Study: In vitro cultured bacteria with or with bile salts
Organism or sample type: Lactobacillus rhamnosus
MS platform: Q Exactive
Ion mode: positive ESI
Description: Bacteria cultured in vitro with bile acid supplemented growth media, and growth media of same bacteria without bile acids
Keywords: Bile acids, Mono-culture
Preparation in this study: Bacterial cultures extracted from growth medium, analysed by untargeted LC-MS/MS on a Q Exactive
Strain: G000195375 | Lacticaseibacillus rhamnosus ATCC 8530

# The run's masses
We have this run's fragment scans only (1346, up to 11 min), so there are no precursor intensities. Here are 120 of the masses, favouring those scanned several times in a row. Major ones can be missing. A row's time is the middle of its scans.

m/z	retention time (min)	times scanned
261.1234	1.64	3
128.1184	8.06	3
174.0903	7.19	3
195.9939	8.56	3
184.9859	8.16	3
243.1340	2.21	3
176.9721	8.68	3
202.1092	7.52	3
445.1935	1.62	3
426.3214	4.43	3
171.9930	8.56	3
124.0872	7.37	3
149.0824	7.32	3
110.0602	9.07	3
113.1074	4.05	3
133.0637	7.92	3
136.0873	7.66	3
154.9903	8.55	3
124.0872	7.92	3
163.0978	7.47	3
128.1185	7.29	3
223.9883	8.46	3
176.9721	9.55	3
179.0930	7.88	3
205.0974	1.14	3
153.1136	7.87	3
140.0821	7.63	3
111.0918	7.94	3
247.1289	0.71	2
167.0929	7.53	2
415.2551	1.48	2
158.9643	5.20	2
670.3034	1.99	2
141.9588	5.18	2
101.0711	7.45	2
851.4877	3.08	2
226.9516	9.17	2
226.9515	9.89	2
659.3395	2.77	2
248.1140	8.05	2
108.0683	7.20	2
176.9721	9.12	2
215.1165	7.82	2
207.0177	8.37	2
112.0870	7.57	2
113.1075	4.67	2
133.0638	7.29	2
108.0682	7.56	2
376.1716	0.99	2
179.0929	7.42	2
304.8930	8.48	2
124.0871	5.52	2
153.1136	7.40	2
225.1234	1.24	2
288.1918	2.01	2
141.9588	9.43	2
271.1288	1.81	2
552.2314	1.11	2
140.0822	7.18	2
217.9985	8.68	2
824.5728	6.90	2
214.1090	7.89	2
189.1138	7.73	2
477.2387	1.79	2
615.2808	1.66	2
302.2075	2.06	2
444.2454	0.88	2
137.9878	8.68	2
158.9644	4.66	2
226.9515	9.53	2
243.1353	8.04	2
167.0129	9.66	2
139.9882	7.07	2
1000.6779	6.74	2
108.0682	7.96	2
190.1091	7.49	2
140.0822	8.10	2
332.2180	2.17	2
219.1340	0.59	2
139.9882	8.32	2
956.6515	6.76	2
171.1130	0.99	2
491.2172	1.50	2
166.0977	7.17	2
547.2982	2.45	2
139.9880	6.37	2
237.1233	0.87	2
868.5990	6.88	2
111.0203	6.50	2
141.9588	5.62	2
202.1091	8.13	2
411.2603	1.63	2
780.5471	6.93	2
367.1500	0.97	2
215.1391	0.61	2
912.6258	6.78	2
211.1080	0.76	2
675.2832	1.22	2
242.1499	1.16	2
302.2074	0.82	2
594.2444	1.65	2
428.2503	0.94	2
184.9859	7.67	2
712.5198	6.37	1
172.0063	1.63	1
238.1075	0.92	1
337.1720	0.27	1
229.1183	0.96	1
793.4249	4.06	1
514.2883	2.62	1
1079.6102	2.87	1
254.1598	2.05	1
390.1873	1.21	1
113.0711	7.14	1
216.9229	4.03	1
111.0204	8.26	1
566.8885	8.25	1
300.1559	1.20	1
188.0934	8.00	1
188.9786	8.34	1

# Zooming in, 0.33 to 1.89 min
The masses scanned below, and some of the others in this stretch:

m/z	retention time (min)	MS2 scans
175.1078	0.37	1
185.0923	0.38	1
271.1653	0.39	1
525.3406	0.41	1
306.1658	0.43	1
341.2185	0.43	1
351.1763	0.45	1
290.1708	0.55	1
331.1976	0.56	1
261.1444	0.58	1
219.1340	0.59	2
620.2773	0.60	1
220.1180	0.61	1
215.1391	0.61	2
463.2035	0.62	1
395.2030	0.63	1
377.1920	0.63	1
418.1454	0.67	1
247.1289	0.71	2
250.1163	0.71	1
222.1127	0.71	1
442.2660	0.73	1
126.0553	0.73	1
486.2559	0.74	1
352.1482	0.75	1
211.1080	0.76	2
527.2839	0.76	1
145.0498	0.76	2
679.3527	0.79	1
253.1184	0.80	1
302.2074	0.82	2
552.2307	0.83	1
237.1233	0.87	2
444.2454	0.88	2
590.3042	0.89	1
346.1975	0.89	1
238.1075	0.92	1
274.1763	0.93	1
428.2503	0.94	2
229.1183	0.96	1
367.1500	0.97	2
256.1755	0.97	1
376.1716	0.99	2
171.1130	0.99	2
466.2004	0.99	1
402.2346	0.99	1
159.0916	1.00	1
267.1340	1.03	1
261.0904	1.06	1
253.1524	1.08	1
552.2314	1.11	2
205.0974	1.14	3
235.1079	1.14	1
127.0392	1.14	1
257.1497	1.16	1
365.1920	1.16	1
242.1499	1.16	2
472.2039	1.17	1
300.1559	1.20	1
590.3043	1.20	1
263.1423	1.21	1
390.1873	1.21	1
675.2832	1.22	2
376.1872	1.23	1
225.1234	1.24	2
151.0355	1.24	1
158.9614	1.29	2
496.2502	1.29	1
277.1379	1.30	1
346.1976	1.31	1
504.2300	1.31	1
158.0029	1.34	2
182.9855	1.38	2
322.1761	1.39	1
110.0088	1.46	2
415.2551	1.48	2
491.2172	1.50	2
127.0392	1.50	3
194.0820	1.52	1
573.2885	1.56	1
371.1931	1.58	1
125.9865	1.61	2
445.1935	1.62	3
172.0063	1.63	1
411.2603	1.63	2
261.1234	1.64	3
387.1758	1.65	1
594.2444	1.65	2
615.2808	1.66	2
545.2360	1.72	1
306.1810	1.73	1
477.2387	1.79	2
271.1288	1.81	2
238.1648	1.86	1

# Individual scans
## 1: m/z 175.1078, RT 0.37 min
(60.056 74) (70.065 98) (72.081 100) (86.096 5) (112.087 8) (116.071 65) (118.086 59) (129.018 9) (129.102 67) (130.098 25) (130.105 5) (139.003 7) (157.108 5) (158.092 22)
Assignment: Likely formula C7H14N2O3 ([M+H]+, ion C7H15N2O3+). Estimated probability 0.99. Class: Carboxylic acids and derivatives.
Possible structures for C7H14N2O3 [M+H]+ (probability): Gly-Val, CC(C)C(NC(=O)CN)C(=O)O 50%; other 50%
Fragment ions: 129.102: C6H13N2O+; 118.086: C5H12NO2+; 116.071: C5H10NO2+; 86.096: C5H12N+; 72.081: C4H10N+; 70.065: C4H8N+

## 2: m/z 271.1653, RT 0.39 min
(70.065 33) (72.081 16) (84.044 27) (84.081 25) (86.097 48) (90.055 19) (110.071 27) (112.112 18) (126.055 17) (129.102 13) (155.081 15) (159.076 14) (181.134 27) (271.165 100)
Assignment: Best ion formula, uncertain: C13H23N2O4+. Estimated probability 0.53.
Fragment ions: 271.165: C13H23N2O4+ precursor; 181.134: C10H17N2O+; 159.076: C6H11N2O3+; 155.081: C7H11N2O2+; 129.102: C6H13N2O+; 126.055: C6H8NO2+; 112.112: C7H14N+; 90.055: C3H8NO2+; 86.097: C5H12N+; 84.081: C5H10N+; 84.044: C4H6NO+; 72.081: C4H10N+; 70.065: C4H8N+

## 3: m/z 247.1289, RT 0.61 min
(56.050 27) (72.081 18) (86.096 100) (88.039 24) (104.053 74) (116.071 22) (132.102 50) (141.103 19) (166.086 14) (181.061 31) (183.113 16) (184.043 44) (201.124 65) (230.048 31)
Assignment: Tentatively Asp-Ile, CCC(C)C(NC(=O)C(N)CC(=O)O)C(=O)O or a related isomer (C10H18N2O5, [M+H]+). Estimated probability 0.60. Class: Carboxylic acids and derivatives.
Fragment ions: 201.124: C9H17N2O3+; 183.113: C9H15N2O2+; 181.061: C8H9N2O3+; 166.086: C9H12NO2+; 141.103: C7H13N2O+; 132.102: C6H14NO2+; 116.071: C5H10NO2+; 88.039: C3H6NO2+; 86.096: C5H12N+; 72.081: C4H10N+; 56.050: C3H6N+

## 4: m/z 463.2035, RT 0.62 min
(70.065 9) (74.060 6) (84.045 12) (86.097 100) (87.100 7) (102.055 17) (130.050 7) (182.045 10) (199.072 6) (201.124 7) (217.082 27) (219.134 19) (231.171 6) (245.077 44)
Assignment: Ion formula C18H31N4O10+; adduct and structure open. Estimated probability 1.00. Class: Polypeptides.
Fragment ions: 245.077: C9H13N2O6+; 231.171: C11H23N2O3+; 219.134: C9H19N2O4+; 217.082: C8H13N2O5+; 201.124: C9H17N2O3+; 199.072: C8H11N2O4+; 182.045: C8H8NO4+; 130.050: C5H8NO3+; 102.055: C4H8NO2+; 86.097: C5H12N+; 84.045: C4H6NO+; 74.060: C3H8NO+; 70.065: C4H8N+

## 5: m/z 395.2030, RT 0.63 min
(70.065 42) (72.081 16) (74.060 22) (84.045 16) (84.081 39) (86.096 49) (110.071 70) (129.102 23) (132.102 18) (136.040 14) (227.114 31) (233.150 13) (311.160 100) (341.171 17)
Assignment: Likely formula C16H30N2O9 ([M+H]+, ion C16H31N2O9+). Estimated probability 0.71.
Fragment ions: 341.171: C16H25N2O6+; 311.160: C15H23N2O5+; 233.150: C10H21N2O4+; 227.114: C8H19O7+; 136.040: C7H6NO2+; 132.102: C6H14NO2+; 129.102: C6H13N2O+; 86.096: C5H12N+; 84.081: C5H10N+; 84.045: C4H6NO+; 74.060: C3H8NO+; 72.081: C4H10N+; 70.065: C4H8N+

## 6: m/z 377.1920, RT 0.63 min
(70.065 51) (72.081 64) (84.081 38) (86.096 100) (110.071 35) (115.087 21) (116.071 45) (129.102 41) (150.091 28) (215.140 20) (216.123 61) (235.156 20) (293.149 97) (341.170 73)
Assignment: Comes out with scan 5, and the two masses fit one molecule, C16H30N2O9, as [M+H]+ there and [M+H-H2O]+ here. That would make the ion C16H29N2O8+.
Fragment ions: 341.170: C16H25N2O6+; 293.149: C15H21N2O4+; 216.123: C10H18NO4+; 215.140: C10H19N2O3+; 150.091: C9H12NO+; 129.102: C6H13N2O+; 116.071: C5H10NO2+; 115.087: C5H11N2O+; 86.096: C5H12N+; 84.081: C5H10N+; 72.081: C4H10N+; 70.065: C4H8N+

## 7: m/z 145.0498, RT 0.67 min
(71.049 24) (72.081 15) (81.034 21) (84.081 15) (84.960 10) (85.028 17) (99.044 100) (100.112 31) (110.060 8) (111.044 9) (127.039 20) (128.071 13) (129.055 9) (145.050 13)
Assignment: Precursor loses H2O to 127.039, CH2O2 to 99.044, CH2O2 + H2O to 81.034, C2H2O3 to 71.049. Low-mass fragments fit 129.055 C6H9O3+, 127.039 C6H7O3+, 111.044 C6H7O2+, 110.060 C6H8NO+, 99.044 C5H7O2+, 85.028 C4H5O2+, 81.034 C5H5O+, 71.049 C4H7O+.

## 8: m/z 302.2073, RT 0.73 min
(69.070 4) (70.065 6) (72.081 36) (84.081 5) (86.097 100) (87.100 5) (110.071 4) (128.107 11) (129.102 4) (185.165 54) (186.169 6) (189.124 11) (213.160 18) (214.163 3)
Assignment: Tentatively Ile-Val-Ala, CCC(C)C(N)C(=O)NC(C(=O)NC(C)C(=O)O)C(C)C or a related isomer (C14H27N3O4, [M+H]+). Estimated probability 0.51. Class: Polypeptides.
Possible structures for C14H27N3O4 [M+H]+ (probability): Ile-Val-Ala, CCC(C)C(N)C(=O)NC(C(=O)NC(C)C(=O)O)C(C)C 24%; Val-Ile-Ala, CCC(C)C(NC(=O)C(N)C(C)C)C(=O)NC(C)C(=O)O 4%; Leu-Val-Ala, CC(C)CC(N)C(=O)NC(C(=O)NC(C)C(=O)O)C(C)C 3%; other 69%
Fragment ions: 213.160: C11H21N2O2+; 189.124: C8H17N2O3+; 185.165: C10H21N2O+; 128.107: C7H14NO+; 86.097: C5H12N+; 84.081: C5H10N+; 72.081: C4H10N+; 70.065: C4H8N+

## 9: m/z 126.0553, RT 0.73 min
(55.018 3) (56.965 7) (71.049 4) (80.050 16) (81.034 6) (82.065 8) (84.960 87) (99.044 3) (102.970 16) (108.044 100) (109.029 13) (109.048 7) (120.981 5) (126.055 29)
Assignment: Likely formula C6H7NO2 ([M+H]+, ion C6H8NO2+). Estimated probability 0.95. Class: Phenols.
Possible structures for C6H7NO2 [M+H]+ (probability): 4-aminobenzene-1,3-diol, Nc1ccc(O)cc1O 15%; 4-Aminocatechol, Nc1ccc(O)c(O)c1 12%; 3-aminobenzene-1,2-diol, Nc1cccc(O)c1O 7%; 2-aminobenzene-1,3-diol, Nc1c(O)cccc1O 5%; aminohydroquinone, Nc1cc(O)ccc1O 4%; other 57%
Fragment ions: 126.055: C6H8NO2+ precursor; 109.029: C6H5O2+; 108.044: C6H6NO+; 82.065: C5H8N+; 81.034: C5H5O+; 80.050: C5H6N+

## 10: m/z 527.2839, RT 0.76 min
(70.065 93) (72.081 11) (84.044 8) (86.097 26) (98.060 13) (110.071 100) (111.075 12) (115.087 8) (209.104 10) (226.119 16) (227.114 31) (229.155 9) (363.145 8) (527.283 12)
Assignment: Likely formula C23H38N6O8 ([M+H]+, ion C23H39N6O8+). Estimated probability 0.92. Class: Polypeptides.
Possible structures for C23H38N6O8 [M+H]+ (probability): CC(C)C(NC(=O)C(CO)NC(=O)C(CCC(N)=O)NC(=O)C1CCCN1C(=O)C1CCCN1)C(=O)O (in silico) 22%; other 78%
Fragment ions: 527.283: C23H39N6O8+ precursor; 363.145: C19H23O7+; 229.155: C11H21N2O3+; 226.119: C10H16N3O3+; 209.104: C9H13N4O2+; 115.087: C5H11N2O+; 110.071: C5H8N3+; 98.060: C5H8NO+; 86.097: C5H12N+; 84.044: C4H6NO+; 72.081: C4H10N+; 70.065: C4H8N+

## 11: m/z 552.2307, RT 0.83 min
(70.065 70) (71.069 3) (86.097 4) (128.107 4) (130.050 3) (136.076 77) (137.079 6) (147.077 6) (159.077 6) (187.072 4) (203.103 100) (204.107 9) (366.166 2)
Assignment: Tentatively CC(NC(=O)C(N)CC(=O)O)C(=O)NC(Cc1ccc(O)cc1)C(=O)N1CCCC1C(=O)NC(CO)C(=O)O or a related isomer (C24H33N5O10, [M+H]+). Estimated probability 0.52. Class: Polypeptides.
Possible structures for C24H33N5O10 [M+H]+ (probability): CC(NC(=O)C(N)CC(=O)O)C(=O)NC(Cc1ccc(O)cc1)C(=O)N1CCCC1C(=O)NC(CO)C(=O)O 24%; NCC(=O)NC(CCC(=O)O)C(=O)NC(Cc1ccc(O)cc1)C(=O)N1CCCC1C(=O)NC(CO)C(=O)O (in silico) 3%; other 73%
Fragment ions: 203.103: C8H15N2O4+; 187.072: C7H11N2O4+; 159.077: C6H11N2O3+; 147.077: C5H11N2O3+; 136.076: C8H10NO+; 70.065: C4H8N+

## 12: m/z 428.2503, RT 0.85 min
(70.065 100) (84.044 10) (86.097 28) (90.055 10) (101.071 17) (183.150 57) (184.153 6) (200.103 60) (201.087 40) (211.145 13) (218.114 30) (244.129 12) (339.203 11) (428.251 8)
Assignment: Tentatively CCC(C)C(NC(=O)C1CCCN1)C(=O)NC(CCC(N)=O)C(=O)NC(C)C(=O)O or a related isomer (C19H33N5O6, [M+H]+). Estimated probability 0.53. Class: Polypeptides.
Possible structures for C19H33N5O6 [M+H]+ (probability): CCC(C)C(NC(=O)C1CCCN1)C(=O)NC(CCC(N)=O)C(=O)NC(C)C(=O)O 24%; CC(C)CC(NC(=O)C1CCCN1)C(=O)NC(CCC(N)=O)C(=O)NC(C)C(=O)O 13%; other 63%
Fragment ions: 428.251: C19H34N5O6+ precursor; 339.203: C16H27N4O4+; 244.129: C10H18N3O4+; 218.114: C8H16N3O4+; 211.145: C11H19N2O2+; 201.087: C8H13N2O4+; 200.103: C8H14N3O3+; 183.150: C10H19N2O+; 101.071: C4H9N2O+; 90.055: C3H8NO2+; 86.097: C5H12N+; 84.044: C4H6NO+; 70.065: C4H8N+

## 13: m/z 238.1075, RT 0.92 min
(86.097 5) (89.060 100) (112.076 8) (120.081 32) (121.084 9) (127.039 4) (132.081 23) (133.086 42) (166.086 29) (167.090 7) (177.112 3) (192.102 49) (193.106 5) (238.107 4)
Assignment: Likely formula C12H15NO4 ([M+H]+, ion C12H16NO4+). Estimated probability 0.95. Class: Carboxylic acids and derivatives.
Fragment ions: 238.107: C12H16NO4+ precursor; 192.102: C11H14NO2+; 166.086: C9H12NO2+; 133.086: C6H13O3+; 132.081: C9H10N+; 127.039: C6H7O3+; 120.081: C8H10N+; 112.076: C6H10NO+; 89.060: C4H9O2+; 86.097: C5H12N+

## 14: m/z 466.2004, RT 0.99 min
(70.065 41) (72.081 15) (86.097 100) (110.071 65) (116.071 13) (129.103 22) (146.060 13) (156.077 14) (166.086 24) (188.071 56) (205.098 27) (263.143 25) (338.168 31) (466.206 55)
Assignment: Ranked ion formulas (unconfirmed): C22H32N3O6S+ 0.68. Top candidate: [M+H]+ of C22H31N3O6S. Assuming C22H32N3O6S+: assigned ions: 338.168 C20H24N3S+, 205.098 C11H13N2O2+, 188.071 C11H10NO2+, 166.086 C9H12NO2+, 156.077 C6H10N3O2+, 146.060 C9H8NO+, 129.103 C6H13N2O+, 116.071 C5H10NO2+, 110.071 C5H8N3+, 86.097 C5H12N+, 72.081 C4H10N+, 70.065 C4H8N+.

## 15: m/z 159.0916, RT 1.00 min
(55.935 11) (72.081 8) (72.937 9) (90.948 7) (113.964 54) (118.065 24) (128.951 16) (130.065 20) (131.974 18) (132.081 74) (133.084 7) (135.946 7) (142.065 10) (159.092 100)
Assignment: Ion formula C10H11N2+; adduct and structure open. Estimated probability 0.96.
Fragment ions: 159.092: C10H11N2+ precursor; 142.065: C10H8N+; 132.081: C9H10N+; 130.065: C9H8N+; 118.065: C8H8N+

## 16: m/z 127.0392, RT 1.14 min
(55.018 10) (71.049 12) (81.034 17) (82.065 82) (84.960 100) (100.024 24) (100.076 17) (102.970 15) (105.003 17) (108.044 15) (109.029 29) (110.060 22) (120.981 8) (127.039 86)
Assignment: Best ion formula, uncertain: C6H7O3+. This scan alone may not settle the call. Some main peaks are unassigned, so the spectrum may be mixed.

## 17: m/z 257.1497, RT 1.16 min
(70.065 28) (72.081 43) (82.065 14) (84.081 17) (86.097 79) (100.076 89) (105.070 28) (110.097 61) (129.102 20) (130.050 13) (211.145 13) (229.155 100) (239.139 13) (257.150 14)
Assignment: Ion formula C12H21N2O4+; adduct and structure open. Estimated probability 0.93.
Fragment ions: 257.150: C12H21N2O4+ precursor; 239.139: C12H19N2O3+; 229.155: C11H21N2O3+; 211.145: C11H19N2O2+; 130.050: C5H8NO3+; 129.102: C6H13N2O+; 110.097: C7H12N+; 105.070: C8H9+; 100.076: C5H10NO+; 86.097: C5H12N+; 84.081: C5H10N+; 82.065: C5H8N+; 72.081: C4H10N+; 70.065: C4H8N+

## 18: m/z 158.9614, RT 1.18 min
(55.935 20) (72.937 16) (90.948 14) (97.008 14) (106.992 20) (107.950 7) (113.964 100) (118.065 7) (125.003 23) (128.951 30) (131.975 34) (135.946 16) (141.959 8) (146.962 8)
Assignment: Likely salt cluster ion. Estimated probability 0.80.

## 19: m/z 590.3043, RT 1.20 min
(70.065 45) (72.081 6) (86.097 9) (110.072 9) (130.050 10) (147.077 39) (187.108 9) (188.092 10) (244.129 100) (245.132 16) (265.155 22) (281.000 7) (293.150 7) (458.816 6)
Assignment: Likely formula C25H43N5O11 ([M+H]+, ion C25H44N5O11+). Estimated probability 0.74.
Fragment ions: 293.150: C15H21N2O4+; 281.000: C5H5N4O10+; 265.155: C14H21N2O3+; 244.129: C10H18N3O4+; 188.092: C8H14NO4+; 187.108: C8H15N2O3+; 147.077: C5H11N2O3+; 130.050: C5H8NO3+; 110.072: C5H8N3+; 86.097: C5H12N+; 72.081: C4H10N+; 70.065: C4H8N+

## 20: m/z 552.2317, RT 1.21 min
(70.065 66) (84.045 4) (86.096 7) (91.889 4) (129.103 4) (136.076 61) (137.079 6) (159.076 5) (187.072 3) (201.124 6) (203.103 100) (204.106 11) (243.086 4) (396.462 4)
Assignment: Tentatively CC(NC(=O)C(N)CC(=O)O)C(=O)NC(Cc1ccc(O)cc1)C(=O)N1CCCC1C(=O)NC(CO)C(=O)O or a related isomer (C24H33N5O10, [M+H]+). Estimated probability 0.51. Class: Polypeptides.
Possible structures for C24H33N5O10 [M+H]+ (probability): CC(NC(=O)C(N)CC(=O)O)C(=O)NC(Cc1ccc(O)cc1)C(=O)N1CCCC1C(=O)NC(CO)C(=O)O 24%; NCC(=O)NC(CCC(=O)O)C(=O)NC(Cc1ccc(O)cc1)C(=O)N1CCCC1C(=O)NC(CO)C(=O)O (in silico) 3%; other 73%
Fragment ions: 203.103: C8H15N2O4+; 201.124: C9H17N2O3+; 159.076: C6H11N2O3+; 136.076: C8H10NO+; 86.096: C5H12N+; 84.045: C4H6NO+; 70.065: C4H8N+

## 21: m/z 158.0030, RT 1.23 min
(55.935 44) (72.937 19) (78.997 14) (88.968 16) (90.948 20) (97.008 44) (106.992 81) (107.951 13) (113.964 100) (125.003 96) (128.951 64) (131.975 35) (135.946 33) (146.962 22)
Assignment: Likely inorganic or metal-containing ion. This scan alone may not settle the call. Estimated probability 0.78.

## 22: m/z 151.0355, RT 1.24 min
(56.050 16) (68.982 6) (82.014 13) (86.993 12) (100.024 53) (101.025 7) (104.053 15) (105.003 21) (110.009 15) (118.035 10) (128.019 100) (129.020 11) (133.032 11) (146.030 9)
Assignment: Likely magnesium adduct ion: MgC5H7N2O2+. This scan alone may not settle the call. Estimated probability 0.77.

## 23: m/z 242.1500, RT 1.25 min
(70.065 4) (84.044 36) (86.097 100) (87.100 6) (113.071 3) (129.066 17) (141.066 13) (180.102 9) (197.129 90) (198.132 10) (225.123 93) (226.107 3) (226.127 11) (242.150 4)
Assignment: Tentatively CC(C)CC1NC(=O)C(CCC(N)=O)NC1=O or a related isomer (C11H19N3O3, [M+H]+). Estimated probability 0.63. Class: Carboxylic acids and derivatives.
Fragment ions: 242.150: C11H20N3O3+ precursor; 225.123: C11H17N2O3+; 197.129: C10H17N2O2+; 180.102: C10H14NO2+; 141.066: C6H9N2O2+; 129.066: C5H9N2O2+; 86.097: C5H12N+; 84.044: C4H6NO+

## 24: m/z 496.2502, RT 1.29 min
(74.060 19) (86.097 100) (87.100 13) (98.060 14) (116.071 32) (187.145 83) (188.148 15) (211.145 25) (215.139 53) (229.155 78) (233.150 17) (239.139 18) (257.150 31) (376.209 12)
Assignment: Likely formula C20H37N3O11 ([M+H]+, ion C20H38N3O11+). Estimated probability 0.95.
Fragment ions: 376.209: C16H30N3O7+; 257.150: C12H21N2O4+; 239.139: C12H19N2O3+; 233.150: C10H21N2O4+; 229.155: C11H21N2O3+; 215.139: C10H19N2O3+; 211.145: C11H19N2O2+; 187.145: C9H19N2O2+; 116.071: C5H10NO2+; 98.060: C5H8NO+; 86.097: C5H12N+; 74.060: C3H8NO+

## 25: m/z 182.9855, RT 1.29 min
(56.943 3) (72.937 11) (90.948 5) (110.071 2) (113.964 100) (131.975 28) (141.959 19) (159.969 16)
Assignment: Likely inorganic or metal-containing ion. Estimated probability 0.80.

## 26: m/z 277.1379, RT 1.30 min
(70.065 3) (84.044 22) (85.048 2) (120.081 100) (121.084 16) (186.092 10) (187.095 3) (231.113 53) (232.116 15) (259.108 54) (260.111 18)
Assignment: Tentatively tryptophylalanine, CC(NC(=O)C(N)Cc1c[nH]c2ccccc12)C(=O)O or a related isomer (C14H17N3O3, [M+H]+). Estimated probability 0.50. Class: Carboxylic acids and derivatives. What was isolated is the M+1 isotope of that ion.

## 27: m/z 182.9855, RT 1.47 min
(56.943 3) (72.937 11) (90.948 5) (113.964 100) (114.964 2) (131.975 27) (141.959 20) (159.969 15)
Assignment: Likely inorganic or metal-containing ion. Estimated probability 0.80.

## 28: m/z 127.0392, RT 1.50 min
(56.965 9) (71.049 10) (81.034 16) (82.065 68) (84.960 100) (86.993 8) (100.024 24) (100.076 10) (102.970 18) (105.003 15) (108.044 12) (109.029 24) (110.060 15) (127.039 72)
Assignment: Best ion formula, uncertain: C6H7O3+. This ion alone may not settle the call. Some main peaks are unassigned, so the spectrum may be mixed.

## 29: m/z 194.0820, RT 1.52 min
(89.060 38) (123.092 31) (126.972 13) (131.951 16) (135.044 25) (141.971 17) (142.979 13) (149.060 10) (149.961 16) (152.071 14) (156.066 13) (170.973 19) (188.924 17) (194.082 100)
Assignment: Precursor loses C2H2O to 152.071, CH3NO to 149.060. Low-mass fragments fit 152.071 C8H10NO2+.

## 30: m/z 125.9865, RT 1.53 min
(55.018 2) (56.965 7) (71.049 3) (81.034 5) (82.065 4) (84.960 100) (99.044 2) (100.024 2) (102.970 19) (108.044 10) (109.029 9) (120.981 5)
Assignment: Likely calcium adduct ion: CaC3H4NO2+. Estimated probability 0.65.

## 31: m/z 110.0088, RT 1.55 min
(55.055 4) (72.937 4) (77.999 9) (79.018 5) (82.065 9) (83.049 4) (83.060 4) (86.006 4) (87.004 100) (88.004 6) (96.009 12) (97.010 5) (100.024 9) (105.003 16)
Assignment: Likely magnesium adduct ion: MgC3H4NO2+. Estimated probability 0.94.

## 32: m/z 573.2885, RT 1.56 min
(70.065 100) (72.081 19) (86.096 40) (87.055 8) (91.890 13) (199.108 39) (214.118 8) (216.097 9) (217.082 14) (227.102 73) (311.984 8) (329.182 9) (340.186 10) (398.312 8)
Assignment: Likely formula C24H40N6O10 ([M+H]+, ion C24H41N6O10+). Estimated probability 0.95. Class: Polypeptides.
Possible structures for C24H40N6O10 [M+H]+ (probability): CC(C)CC(NC(=O)C(CCC(=O)O)NC(=O)C1CCCN1)C(=O)NC(CC(N)=O)C(=O)NC(C(=O)O)C(C)O (in silico) 9%; CCC(C)C(NC(=O)C(CCC(=O)O)NC(=O)C1CCCN1)C(=O)NC(CC(N)=O)C(=O)NC(C(=O)O)C(C)O (in silico) 3%; other 88%
Fragment ions: 340.186: C16H26N3O5+; 329.182: C14H25N4O5+; 227.102: C10H15N2O4+; 217.082: C8H13N2O5+; 216.097: C8H14N3O4+; 214.118: C9H16N3O3+; 199.108: C9H15N2O3+; 87.055: C3H7N2O+; 86.096: C5H12N+; 72.081: C4H10N+; 70.065: C4H8N+

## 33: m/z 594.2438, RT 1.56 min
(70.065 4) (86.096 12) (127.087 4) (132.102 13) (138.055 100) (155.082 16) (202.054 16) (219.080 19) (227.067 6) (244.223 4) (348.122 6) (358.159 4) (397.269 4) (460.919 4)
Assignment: Best ion formula, uncertain: C23H40N5O11S+. Estimated probability 0.50.
Fragment ions: 397.269: C21H37N2O5+; 348.122: C13H22N3O6S+; 227.067: C9H11N2O5+; 202.054: C8H12NO3S+; 155.082: C7H11N2O2+; 138.055: C7H8NO2+; 132.102: C6H14NO2+; 127.087: C6H11N2O+; 86.096: C5H12N+; 70.065: C4H8N+

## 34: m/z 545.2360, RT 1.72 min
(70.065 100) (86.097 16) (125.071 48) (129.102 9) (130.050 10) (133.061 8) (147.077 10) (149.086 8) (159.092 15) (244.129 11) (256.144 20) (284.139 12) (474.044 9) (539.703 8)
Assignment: Likely formula C25H32N6O8 ([M+H]+, ion C25H33N6O8+). Estimated probability 0.92. Class: Polypeptides. This scan alone may not settle the call.
Possible structures for C25H32N6O8 [M+H]+ (probability): NC(=O)CCC(NC(=O)C(CC(=O)O)NC(=O)C(Cc1c[nH]c2ccccc12)NC(=O)C1CCCN1)C(=O)O (in silico) 19%; other 81%
Fragment ions: 284.139: C16H18N3O2+; 256.144: C15H18N3O+; 244.129: C10H18N3O4+; 159.092: C10H11N2+; 147.077: C5H11N2O3+; 133.061: C4H9N2O3+; 130.050: C5H8NO3+; 129.102: C6H13N2O+; 125.071: C6H9N2O+; 86.097: C5H12N+; 70.065: C4H8N+

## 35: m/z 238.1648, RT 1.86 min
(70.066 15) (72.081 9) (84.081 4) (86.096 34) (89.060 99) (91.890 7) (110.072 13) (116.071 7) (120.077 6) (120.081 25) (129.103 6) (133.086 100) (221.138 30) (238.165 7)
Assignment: Ion formula C10H24NO5+; adduct and structure open. Estimated probability 1.00. Class: Organooxygen compounds.
Fragment ions: 238.165: C10H24NO5+ precursor; 221.138: C10H21O5+; 133.086: C6H13O3+; 89.060: C4H9O2+

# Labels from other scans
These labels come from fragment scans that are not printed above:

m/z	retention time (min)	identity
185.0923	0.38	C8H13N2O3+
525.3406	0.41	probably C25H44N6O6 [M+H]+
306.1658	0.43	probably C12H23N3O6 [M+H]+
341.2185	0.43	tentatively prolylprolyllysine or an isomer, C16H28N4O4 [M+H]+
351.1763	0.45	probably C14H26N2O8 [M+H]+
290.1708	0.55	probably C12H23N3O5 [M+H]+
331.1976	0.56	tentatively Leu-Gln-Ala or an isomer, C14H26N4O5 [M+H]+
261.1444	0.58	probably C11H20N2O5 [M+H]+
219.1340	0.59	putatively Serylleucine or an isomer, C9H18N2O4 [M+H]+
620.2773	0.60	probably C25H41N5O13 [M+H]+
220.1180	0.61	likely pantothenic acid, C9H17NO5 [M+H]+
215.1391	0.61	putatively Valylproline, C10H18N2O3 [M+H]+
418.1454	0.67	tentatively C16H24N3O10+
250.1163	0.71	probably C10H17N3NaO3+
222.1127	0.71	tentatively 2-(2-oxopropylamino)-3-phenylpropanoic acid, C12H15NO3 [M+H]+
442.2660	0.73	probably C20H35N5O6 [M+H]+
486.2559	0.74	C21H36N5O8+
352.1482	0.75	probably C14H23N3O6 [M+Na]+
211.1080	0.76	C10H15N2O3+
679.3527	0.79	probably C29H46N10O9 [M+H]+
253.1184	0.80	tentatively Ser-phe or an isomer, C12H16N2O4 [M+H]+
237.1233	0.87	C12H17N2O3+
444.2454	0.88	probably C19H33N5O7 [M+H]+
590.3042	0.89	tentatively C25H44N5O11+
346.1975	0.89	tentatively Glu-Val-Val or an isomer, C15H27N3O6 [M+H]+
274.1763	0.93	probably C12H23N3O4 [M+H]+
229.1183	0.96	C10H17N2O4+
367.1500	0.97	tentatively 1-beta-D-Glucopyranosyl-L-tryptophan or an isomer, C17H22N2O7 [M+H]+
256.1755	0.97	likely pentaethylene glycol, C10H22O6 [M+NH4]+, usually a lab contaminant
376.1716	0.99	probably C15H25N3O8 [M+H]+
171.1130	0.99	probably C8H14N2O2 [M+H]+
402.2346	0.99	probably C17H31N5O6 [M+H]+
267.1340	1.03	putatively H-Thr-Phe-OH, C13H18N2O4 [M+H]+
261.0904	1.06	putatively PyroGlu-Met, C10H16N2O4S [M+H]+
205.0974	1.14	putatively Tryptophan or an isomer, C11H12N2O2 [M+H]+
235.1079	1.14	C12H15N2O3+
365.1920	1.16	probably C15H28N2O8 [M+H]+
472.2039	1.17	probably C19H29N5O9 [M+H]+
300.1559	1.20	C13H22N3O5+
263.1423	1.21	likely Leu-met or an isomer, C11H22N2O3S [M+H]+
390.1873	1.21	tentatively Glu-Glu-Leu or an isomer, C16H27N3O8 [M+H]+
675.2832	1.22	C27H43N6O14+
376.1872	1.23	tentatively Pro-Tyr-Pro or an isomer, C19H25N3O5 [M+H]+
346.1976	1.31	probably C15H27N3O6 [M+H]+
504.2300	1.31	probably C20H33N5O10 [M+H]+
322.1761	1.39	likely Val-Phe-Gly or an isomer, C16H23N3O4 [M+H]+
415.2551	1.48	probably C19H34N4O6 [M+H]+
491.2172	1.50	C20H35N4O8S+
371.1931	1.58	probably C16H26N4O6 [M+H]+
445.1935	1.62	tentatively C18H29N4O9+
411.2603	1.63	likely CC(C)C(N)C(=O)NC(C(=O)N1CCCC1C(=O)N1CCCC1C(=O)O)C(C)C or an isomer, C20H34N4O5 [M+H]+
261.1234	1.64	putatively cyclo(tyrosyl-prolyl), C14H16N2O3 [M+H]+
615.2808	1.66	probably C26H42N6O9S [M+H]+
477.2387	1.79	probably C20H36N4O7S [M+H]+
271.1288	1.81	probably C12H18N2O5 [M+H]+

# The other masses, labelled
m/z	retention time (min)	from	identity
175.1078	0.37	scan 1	probably C7H14N2O3 [M+H]+
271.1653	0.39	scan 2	tentatively C13H23N2O4+
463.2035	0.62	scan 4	C18H31N4O10+
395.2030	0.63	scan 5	probably C16H30N2O9 [M+H]+
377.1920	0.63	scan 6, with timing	probably [M+H-H2O]+ of the molecule that gives 395.2030 (C16H30N2O9)
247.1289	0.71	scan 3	tentatively Asp-Ile or an isomer, C10H18N2O5 [M+H]+
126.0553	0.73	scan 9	probably C6H7NO2 [M+H]+
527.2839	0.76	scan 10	probably C23H38N6O8 [M+H]+
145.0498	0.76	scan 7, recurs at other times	not assigned (perhaps background, or a peak's tail)
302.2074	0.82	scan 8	tentatively Ile-Val-Ala or an isomer, C14H27N3O4 [M+H]+
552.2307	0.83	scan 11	tentatively CC(NC(=O)C(N)CC(=O)O)C(=O)NC(Cc1ccc(O)cc1)C(=O)N1CCCC1C(=O)NC(CO)C(=O)O or an isomer, C24H33N5O10 [M+H]+
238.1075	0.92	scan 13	probably C12H15NO4 [M+H]+
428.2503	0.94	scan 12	tentatively CCC(C)C(NC(=O)C1CCCN1)C(=O)NC(CCC(N)=O)C(=O)NC(C)C(=O)O or an isomer, C19H33N5O6 [M+H]+
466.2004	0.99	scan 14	not assigned
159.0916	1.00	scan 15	C10H11N2+
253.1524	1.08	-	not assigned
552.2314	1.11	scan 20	tentatively CC(NC(=O)C(N)CC(=O)O)C(=O)NC(Cc1ccc(O)cc1)C(=O)N1CCCC1C(=O)NC(CO)C(=O)O or an isomer, C24H33N5O10 [M+H]+
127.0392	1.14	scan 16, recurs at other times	tentatively C6H7O3+ (the spectrum may be mixed) (perhaps background, or a peak's tail)
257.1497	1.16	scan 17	C12H21N2O4+
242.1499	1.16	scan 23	tentatively CC(C)CC1NC(=O)C(CCC(N)=O)NC1=O or an isomer, C11H19N3O3 [M+H]+
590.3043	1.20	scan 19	probably C25H43N5O11 [M+H]+
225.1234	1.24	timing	probably [M+H-NH3]+ of the molecule that gives 242.1499 (tentatively CC(C)CC1NC(=O)C(CCC(N)=O)NC1=O or an isomer)
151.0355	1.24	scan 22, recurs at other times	probably a magnesium adduct ion (perhaps background, or a peak's tail)
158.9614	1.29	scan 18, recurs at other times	probably a salt cluster ion (perhaps background, or a peak's tail)
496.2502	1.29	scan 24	probably C20H37N3O11 [M+H]+
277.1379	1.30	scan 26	perhaps an isotope peak of C14H18N3O3+
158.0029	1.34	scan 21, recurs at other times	probably an inorganic or metal-containing ion (perhaps background, or a peak's tail)
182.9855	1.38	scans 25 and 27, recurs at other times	probably an inorganic or metal-containing ion (perhaps background, or a peak's tail)
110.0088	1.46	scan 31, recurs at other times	probably a magnesium adduct ion (perhaps background, or a peak's tail)
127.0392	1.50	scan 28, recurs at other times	tentatively C6H7O3+ (the spectrum may be mixed) (perhaps background, or a peak's tail)
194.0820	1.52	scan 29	not assigned
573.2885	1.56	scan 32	probably C24H40N6O10 [M+H]+
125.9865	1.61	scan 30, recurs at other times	probably a calcium adduct ion (perhaps background, or a peak's tail)
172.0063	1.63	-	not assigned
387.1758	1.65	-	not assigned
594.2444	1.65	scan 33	tentatively C23H40N5O11S+
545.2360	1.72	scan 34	probably C25H32N6O8 [M+H]+
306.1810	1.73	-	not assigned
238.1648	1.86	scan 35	C10H24NO5+

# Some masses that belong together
- At 0.63 min, 2 masses probably come from one molecule, C16H30N2O9: 395.2030 [M+H]+ and 377.1920 [M+H-H2O]+.
- At 1.16 min, 2 masses probably come from one molecule, tentatively CC(C)CC1NC(=O)C(CCC(N)=O)NC1=O or an isomer (C11H19N3O3): 242.1499 [M+H]+ and 225.1234 [M+H-NH3]+.